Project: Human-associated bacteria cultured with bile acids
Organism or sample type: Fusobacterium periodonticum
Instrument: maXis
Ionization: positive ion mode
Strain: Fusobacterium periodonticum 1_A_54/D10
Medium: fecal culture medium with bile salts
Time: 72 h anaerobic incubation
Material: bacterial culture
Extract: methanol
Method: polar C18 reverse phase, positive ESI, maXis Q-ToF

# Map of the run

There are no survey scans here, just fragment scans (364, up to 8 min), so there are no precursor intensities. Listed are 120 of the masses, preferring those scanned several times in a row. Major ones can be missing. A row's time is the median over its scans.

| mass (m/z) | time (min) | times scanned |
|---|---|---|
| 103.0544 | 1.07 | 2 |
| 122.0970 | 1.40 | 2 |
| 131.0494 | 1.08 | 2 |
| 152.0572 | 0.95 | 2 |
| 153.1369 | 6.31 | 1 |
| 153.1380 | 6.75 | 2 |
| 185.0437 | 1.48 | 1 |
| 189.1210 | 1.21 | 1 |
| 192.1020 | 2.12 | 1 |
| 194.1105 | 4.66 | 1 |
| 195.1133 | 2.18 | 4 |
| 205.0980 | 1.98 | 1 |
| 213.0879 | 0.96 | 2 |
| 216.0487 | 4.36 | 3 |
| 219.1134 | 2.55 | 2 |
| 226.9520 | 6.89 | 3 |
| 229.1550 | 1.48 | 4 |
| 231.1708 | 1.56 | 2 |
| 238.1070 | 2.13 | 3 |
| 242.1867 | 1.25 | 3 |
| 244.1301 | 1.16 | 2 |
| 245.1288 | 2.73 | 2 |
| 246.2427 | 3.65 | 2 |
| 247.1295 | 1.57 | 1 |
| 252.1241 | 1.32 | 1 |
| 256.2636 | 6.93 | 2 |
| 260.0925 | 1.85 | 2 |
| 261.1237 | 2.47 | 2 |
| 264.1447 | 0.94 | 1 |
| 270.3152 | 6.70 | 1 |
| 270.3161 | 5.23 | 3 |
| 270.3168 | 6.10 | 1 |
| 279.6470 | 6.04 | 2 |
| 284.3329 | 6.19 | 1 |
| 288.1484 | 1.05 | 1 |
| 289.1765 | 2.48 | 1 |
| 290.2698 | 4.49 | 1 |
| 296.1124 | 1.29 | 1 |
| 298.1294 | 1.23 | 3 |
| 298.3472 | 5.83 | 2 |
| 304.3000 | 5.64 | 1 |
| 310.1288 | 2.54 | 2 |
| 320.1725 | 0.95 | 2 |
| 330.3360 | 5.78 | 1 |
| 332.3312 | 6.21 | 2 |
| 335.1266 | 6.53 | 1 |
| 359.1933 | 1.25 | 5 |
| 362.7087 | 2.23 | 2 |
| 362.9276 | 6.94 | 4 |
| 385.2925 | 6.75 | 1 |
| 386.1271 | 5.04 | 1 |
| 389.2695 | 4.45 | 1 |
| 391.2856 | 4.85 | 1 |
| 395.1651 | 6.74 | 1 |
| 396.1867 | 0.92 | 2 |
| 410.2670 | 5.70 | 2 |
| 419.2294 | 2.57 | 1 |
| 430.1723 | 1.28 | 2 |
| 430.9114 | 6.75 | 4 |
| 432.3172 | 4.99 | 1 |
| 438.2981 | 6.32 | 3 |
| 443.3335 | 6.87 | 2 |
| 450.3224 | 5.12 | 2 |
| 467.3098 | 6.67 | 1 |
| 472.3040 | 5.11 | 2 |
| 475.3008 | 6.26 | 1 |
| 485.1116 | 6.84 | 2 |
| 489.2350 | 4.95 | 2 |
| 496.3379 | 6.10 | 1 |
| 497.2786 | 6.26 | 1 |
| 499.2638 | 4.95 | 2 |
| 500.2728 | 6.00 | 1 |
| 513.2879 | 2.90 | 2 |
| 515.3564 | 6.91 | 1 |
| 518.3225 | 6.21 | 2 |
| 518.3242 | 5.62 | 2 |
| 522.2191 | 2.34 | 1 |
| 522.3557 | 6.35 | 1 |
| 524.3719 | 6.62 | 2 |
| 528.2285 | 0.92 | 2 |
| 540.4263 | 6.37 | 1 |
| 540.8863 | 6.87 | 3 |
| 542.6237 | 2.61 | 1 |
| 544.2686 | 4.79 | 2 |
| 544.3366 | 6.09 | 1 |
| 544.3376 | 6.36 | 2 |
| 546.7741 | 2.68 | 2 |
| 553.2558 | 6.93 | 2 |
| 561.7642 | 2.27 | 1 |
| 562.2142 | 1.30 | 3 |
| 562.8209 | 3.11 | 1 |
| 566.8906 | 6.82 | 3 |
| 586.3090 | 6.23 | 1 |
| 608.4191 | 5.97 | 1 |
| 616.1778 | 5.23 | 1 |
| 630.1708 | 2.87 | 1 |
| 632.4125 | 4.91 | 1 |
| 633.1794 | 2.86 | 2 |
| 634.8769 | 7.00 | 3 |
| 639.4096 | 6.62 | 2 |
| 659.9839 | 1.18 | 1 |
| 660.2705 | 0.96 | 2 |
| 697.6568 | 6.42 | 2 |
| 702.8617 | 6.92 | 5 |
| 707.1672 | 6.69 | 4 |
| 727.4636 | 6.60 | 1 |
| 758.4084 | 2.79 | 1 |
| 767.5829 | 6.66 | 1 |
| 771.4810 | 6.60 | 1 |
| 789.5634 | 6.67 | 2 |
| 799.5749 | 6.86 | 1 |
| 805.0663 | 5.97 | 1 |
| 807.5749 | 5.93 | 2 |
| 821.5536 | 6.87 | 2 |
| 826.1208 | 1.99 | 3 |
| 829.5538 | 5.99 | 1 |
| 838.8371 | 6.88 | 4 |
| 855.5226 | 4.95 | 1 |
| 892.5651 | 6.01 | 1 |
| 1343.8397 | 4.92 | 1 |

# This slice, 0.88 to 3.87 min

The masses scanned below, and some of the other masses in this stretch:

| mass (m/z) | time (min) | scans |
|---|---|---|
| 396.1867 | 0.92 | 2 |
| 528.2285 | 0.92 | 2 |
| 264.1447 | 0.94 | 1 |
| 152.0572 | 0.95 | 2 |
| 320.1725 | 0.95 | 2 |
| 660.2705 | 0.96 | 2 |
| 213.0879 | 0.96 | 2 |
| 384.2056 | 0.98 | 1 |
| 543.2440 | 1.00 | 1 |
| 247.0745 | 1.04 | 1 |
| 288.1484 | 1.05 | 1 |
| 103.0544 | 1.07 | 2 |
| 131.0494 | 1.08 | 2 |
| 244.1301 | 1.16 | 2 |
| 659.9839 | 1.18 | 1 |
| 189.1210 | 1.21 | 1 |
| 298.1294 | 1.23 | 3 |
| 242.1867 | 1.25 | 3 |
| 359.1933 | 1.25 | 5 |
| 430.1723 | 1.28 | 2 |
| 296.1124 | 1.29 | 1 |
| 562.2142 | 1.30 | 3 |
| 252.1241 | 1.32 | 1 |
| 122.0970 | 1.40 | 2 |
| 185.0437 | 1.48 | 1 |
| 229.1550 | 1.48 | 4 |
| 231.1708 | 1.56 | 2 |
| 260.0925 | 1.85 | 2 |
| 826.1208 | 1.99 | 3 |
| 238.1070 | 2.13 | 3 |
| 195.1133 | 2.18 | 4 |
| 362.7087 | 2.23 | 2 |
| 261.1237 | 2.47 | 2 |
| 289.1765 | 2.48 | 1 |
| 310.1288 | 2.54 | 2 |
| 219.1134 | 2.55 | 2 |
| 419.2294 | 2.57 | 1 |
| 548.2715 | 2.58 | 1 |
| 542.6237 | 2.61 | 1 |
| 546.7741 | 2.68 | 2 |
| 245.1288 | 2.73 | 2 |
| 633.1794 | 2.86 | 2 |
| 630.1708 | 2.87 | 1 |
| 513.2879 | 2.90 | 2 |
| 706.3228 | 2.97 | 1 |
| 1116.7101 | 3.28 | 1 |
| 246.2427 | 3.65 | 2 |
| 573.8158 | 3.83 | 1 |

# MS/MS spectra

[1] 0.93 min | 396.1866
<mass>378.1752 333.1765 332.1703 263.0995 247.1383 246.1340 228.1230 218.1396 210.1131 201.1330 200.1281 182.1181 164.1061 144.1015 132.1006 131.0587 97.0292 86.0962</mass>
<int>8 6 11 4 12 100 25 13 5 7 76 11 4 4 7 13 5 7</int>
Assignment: Ion C16H30NO10+, likely [M+H]+ of C16H29NO10; structure open.
Peak formulas, by exact mass: 86.0962: C5H12N+; 97.0292: C5H5O2+; 182.1181: C10H16NO2+; 200.1281: C10H18NO3+; 210.1131: C11H16NO3+; 218.1396: C10H20NO4+; 228.1230: C11H18NO4+; 246.1340: C11H20NO5+; 332.1703: C15H26NO7+

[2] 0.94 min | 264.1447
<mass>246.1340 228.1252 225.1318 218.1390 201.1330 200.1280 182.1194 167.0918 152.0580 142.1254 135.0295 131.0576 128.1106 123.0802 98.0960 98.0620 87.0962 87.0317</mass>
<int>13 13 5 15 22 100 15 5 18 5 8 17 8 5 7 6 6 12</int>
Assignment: Ion C11H22NO6+, likely [M+H]+ of C11H21NO6; structure open. Likely class: Carboxylic acids and derivatives.
Peak formulas, by exact mass: 98.0960: C6H12N+; 123.0802: C8H11O+; 135.0295: C4H7O5+; 167.0918: C6H15O5+; 200.1280: C10H18NO3+; 218.1390: C10H20NO4+; 246.1340: C11H20NO5+

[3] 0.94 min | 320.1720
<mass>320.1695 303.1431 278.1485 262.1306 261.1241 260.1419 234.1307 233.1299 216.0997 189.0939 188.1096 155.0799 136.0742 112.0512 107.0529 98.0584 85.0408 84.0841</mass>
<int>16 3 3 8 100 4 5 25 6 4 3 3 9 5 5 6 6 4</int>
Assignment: Tentatively N=C(N)NCCCC1NC(=O)C(Cc2ccc(O)cc2)NC1=O or a related isomer (C15H21N5O3, [M+H]+).
Peak formulas, by exact mass: 85.0408: C3H5N2O+; 112.0512: C4H6N3O+; 233.1299: C13H17N2O2+; 261.1241: C14H17N2O3+; 262.1306: C12H16N5O2+; 320.1695: C15H22N5O3+ (precursor)

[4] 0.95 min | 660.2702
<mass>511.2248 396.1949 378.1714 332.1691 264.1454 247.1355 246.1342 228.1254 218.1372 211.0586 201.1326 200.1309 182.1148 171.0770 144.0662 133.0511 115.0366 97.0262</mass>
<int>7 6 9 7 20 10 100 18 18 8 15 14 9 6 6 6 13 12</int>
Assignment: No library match. No formula scored well. Low-mass fragments fit 171.0770 C7H11N2O3+, 144.0662 C6H10NO3+.

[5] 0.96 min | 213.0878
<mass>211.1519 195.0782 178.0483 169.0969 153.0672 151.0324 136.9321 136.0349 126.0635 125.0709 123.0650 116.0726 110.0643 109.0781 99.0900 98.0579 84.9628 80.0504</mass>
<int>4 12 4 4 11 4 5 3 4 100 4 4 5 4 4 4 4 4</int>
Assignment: Tentative composition C9H13N2O4+.
Peak formulas, by exact mass: 125.0709: C6H9N2O+; 153.0672: C7H9N2O2+; 195.0782: C9H11N2O3+

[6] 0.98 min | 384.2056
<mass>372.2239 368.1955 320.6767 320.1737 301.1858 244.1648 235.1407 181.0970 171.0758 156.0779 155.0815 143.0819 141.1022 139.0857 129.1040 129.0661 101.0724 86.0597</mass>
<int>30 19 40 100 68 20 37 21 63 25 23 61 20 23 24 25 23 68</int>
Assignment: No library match. No formula scored well. Low-mass fragments fit 143.0819 C6H11N2O2+, 129.0661 C5H9N2O2+, 86.0597 C4H8NO+.

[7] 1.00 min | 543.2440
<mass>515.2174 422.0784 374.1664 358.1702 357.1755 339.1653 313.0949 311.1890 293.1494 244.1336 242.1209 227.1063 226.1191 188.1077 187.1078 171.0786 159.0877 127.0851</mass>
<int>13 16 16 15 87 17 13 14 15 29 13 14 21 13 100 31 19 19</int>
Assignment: Ion C22H35N6O10+, likely [M+H]+ of C22H34N6O10; structure open. A better scan would help confirm this.
Peak formulas, by exact mass: 159.0877: C5H11N4O2+; 187.1078: C8H15N2O3+; 188.1077: C12H14NO+; 226.1191: C10H16N3O3+; 244.1336: C15H18NO2+

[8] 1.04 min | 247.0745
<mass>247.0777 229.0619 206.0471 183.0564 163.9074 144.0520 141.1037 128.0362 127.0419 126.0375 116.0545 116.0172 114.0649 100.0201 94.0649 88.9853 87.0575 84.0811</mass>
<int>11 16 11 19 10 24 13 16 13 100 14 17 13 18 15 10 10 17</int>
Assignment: Tentative composition C9H15N2O4S+. A better scan would help confirm this.
Peak formulas, by exact mass: 84.0811: C5H10N+; 94.0649: C6H8N+; 116.0172: C4H6NOS+; 126.0375: C6H8NS+; 141.1037: C7H13N2O+; 247.0777: C9H15N2O4S+ (precursor)

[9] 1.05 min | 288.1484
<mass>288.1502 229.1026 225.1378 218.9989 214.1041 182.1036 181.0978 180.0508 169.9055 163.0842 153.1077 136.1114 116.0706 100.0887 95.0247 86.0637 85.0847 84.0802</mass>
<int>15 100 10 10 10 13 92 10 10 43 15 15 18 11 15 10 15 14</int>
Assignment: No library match. No formula scored well. Low-mass fragments fit 116.0706 C5H10NO2+, 95.0247 C4H3N2O+.

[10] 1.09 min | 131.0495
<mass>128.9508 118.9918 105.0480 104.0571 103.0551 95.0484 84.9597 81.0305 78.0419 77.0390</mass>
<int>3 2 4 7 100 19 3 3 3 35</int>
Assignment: Composition C9H7O+; not identified further. A better scan would help confirm this.
Peak formulas, by exact mass: 77.0390: C6H5+; 103.0551: C8H7+

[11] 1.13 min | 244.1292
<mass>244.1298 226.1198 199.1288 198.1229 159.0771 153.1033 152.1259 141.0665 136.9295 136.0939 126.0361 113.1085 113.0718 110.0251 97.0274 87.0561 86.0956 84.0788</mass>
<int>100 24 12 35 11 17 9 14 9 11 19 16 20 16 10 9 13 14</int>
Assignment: Tentative composition C10H18N3O4+. A better scan would help confirm this.

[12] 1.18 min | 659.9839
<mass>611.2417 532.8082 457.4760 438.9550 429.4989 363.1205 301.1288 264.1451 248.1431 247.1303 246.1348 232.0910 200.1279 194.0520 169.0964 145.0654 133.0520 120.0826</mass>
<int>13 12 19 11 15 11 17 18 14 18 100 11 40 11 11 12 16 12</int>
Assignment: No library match. No formula scored well.

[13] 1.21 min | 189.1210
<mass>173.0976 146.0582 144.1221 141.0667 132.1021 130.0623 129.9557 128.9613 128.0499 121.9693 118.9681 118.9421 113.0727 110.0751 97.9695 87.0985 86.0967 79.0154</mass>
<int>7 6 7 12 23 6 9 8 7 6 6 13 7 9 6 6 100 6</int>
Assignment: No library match. No formula scored well.

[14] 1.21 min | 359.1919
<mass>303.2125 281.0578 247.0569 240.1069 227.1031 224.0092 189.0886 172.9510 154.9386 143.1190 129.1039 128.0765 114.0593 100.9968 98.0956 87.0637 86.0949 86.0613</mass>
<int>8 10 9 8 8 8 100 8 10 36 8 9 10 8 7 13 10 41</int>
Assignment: Ion C15H27N4O6+, likely [M+H]+ of C15H26N4O6; structure open. Likely class: Carboxylic acids and derivatives. A better scan would help confirm this.
Chance of each structure for C15H26N4O6 [M+H]+: 0.08 CC(C)CC(NC(=O)CN)C(=O)N1CC(O)CC1C(=O)NCC(=O)O (in silico); 0.03 CCC(C)C(NC(=O)CN)C(=O)N1CC(O)CC1C(=O)NCC(=O)O (in silico); 0.89 not listed
Peak formulas, by exact mass: 86.0613: C4H8NO+; 143.1190: C7H15N2O+; 189.0886: C7H13N2O4+; 227.1031: C10H15N2O4+

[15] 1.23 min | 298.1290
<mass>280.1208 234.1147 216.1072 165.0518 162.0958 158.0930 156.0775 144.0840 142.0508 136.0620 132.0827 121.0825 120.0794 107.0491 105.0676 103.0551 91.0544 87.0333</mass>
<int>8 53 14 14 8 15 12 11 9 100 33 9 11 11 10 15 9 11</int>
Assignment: Composition C14H20NO6+; not identified further. A better scan would help confirm this. Some main peaks are unassigned, so the spectrum may be mixed.

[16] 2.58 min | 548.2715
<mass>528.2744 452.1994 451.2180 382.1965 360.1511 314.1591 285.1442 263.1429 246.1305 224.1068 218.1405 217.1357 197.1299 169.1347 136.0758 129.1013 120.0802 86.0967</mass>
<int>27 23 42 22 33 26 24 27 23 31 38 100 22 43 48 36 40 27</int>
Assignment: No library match. No formula scored well. Low-mass fragments fit 169.1347 C9H17N2O+, 86.0967 C5H12N+. Often a marker: 86.0967 (leucine or isoleucine immonium); isomers are possible.

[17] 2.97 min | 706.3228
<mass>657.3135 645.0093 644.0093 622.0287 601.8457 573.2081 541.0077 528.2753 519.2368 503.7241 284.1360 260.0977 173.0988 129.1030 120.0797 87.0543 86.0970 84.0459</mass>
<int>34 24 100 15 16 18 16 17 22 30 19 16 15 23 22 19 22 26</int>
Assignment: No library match. No formula scored well. Low-mass fragments fit 129.1030 C6H13N2O+, 86.0970 C5H12N+. Often a marker: 86.0970 (leucine or isoleucine immonium); isomers are possible.

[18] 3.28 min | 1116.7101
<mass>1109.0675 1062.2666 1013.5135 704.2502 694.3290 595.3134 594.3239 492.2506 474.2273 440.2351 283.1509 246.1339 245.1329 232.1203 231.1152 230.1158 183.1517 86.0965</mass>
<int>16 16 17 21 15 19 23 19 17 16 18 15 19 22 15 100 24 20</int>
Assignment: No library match. No formula scored well. Low-mass fragments fit 86.0965 C5H12N+. Often a marker: 86.0965 (leucine or isoleucine immonium); isomers are possible.

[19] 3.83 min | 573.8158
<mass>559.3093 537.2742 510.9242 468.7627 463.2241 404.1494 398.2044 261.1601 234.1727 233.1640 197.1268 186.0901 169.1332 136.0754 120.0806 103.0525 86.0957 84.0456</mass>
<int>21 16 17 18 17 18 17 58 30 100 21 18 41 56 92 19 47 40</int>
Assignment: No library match. No formula scored well. Low-mass fragments fit 120.0806 C8H10N+, 84.0456 C4H6NO+. Often a marker: 120.0806 (phenylalanine immonium), 84.0456 (glutamate or glutamine fragment); isomers are possible.

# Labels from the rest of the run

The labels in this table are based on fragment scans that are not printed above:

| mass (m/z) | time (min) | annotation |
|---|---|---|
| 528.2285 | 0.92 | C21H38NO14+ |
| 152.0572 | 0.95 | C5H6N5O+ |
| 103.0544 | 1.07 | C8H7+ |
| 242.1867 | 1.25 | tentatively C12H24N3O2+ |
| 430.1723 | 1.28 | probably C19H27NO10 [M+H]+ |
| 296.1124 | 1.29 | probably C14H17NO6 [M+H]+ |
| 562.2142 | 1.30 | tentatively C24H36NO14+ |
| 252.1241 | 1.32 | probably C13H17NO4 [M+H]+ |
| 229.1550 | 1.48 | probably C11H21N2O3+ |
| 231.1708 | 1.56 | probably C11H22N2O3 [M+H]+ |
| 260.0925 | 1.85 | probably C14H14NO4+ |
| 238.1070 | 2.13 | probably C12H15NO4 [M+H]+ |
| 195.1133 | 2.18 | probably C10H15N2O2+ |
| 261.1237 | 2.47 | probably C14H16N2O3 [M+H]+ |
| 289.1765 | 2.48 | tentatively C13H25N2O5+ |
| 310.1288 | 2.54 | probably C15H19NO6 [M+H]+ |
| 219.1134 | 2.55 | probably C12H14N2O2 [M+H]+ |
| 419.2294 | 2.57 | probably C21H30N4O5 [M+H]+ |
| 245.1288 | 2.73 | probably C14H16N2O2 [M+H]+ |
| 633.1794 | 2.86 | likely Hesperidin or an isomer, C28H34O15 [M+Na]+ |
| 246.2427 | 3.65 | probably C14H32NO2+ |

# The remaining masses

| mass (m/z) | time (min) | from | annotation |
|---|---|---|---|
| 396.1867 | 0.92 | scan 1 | probably C16H29NO10 [M+H]+ |
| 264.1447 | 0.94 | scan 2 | probably C11H21NO6 [M+H]+ |
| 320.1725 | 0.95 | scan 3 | tentatively N=C(N)NCCCC1NC(=O)C(Cc2ccc(O)cc2)NC1=O or an isomer, C15H21N5O3 [M+H]+ |
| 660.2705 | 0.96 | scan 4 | unknown |
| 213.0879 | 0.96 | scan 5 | tentatively C9H13N2O4+ |
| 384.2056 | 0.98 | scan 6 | unknown |
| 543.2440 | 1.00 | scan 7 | probably C22H34N6O10 [M+H]+ |
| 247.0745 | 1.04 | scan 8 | tentatively C9H15N2O4S+ |
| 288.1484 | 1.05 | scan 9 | unknown |
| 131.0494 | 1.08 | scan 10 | probably C9H7O+ |
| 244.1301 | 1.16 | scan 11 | tentatively C10H18N3O4+ |
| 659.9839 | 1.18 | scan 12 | unknown |
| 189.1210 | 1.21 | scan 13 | unknown |
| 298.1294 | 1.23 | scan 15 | probably C14H20NO6+ (the spectrum may be mixed) |
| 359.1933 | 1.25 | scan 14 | probably C15H26N4O6 [M+H]+ |
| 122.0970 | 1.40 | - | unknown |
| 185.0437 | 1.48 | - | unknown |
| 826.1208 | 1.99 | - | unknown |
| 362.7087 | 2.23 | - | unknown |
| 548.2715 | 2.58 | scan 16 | unknown |
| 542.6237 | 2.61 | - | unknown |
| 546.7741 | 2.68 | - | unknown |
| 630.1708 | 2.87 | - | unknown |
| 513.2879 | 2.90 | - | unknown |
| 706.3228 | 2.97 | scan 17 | unknown |
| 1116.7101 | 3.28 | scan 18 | unknown |
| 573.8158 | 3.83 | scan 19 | unknown |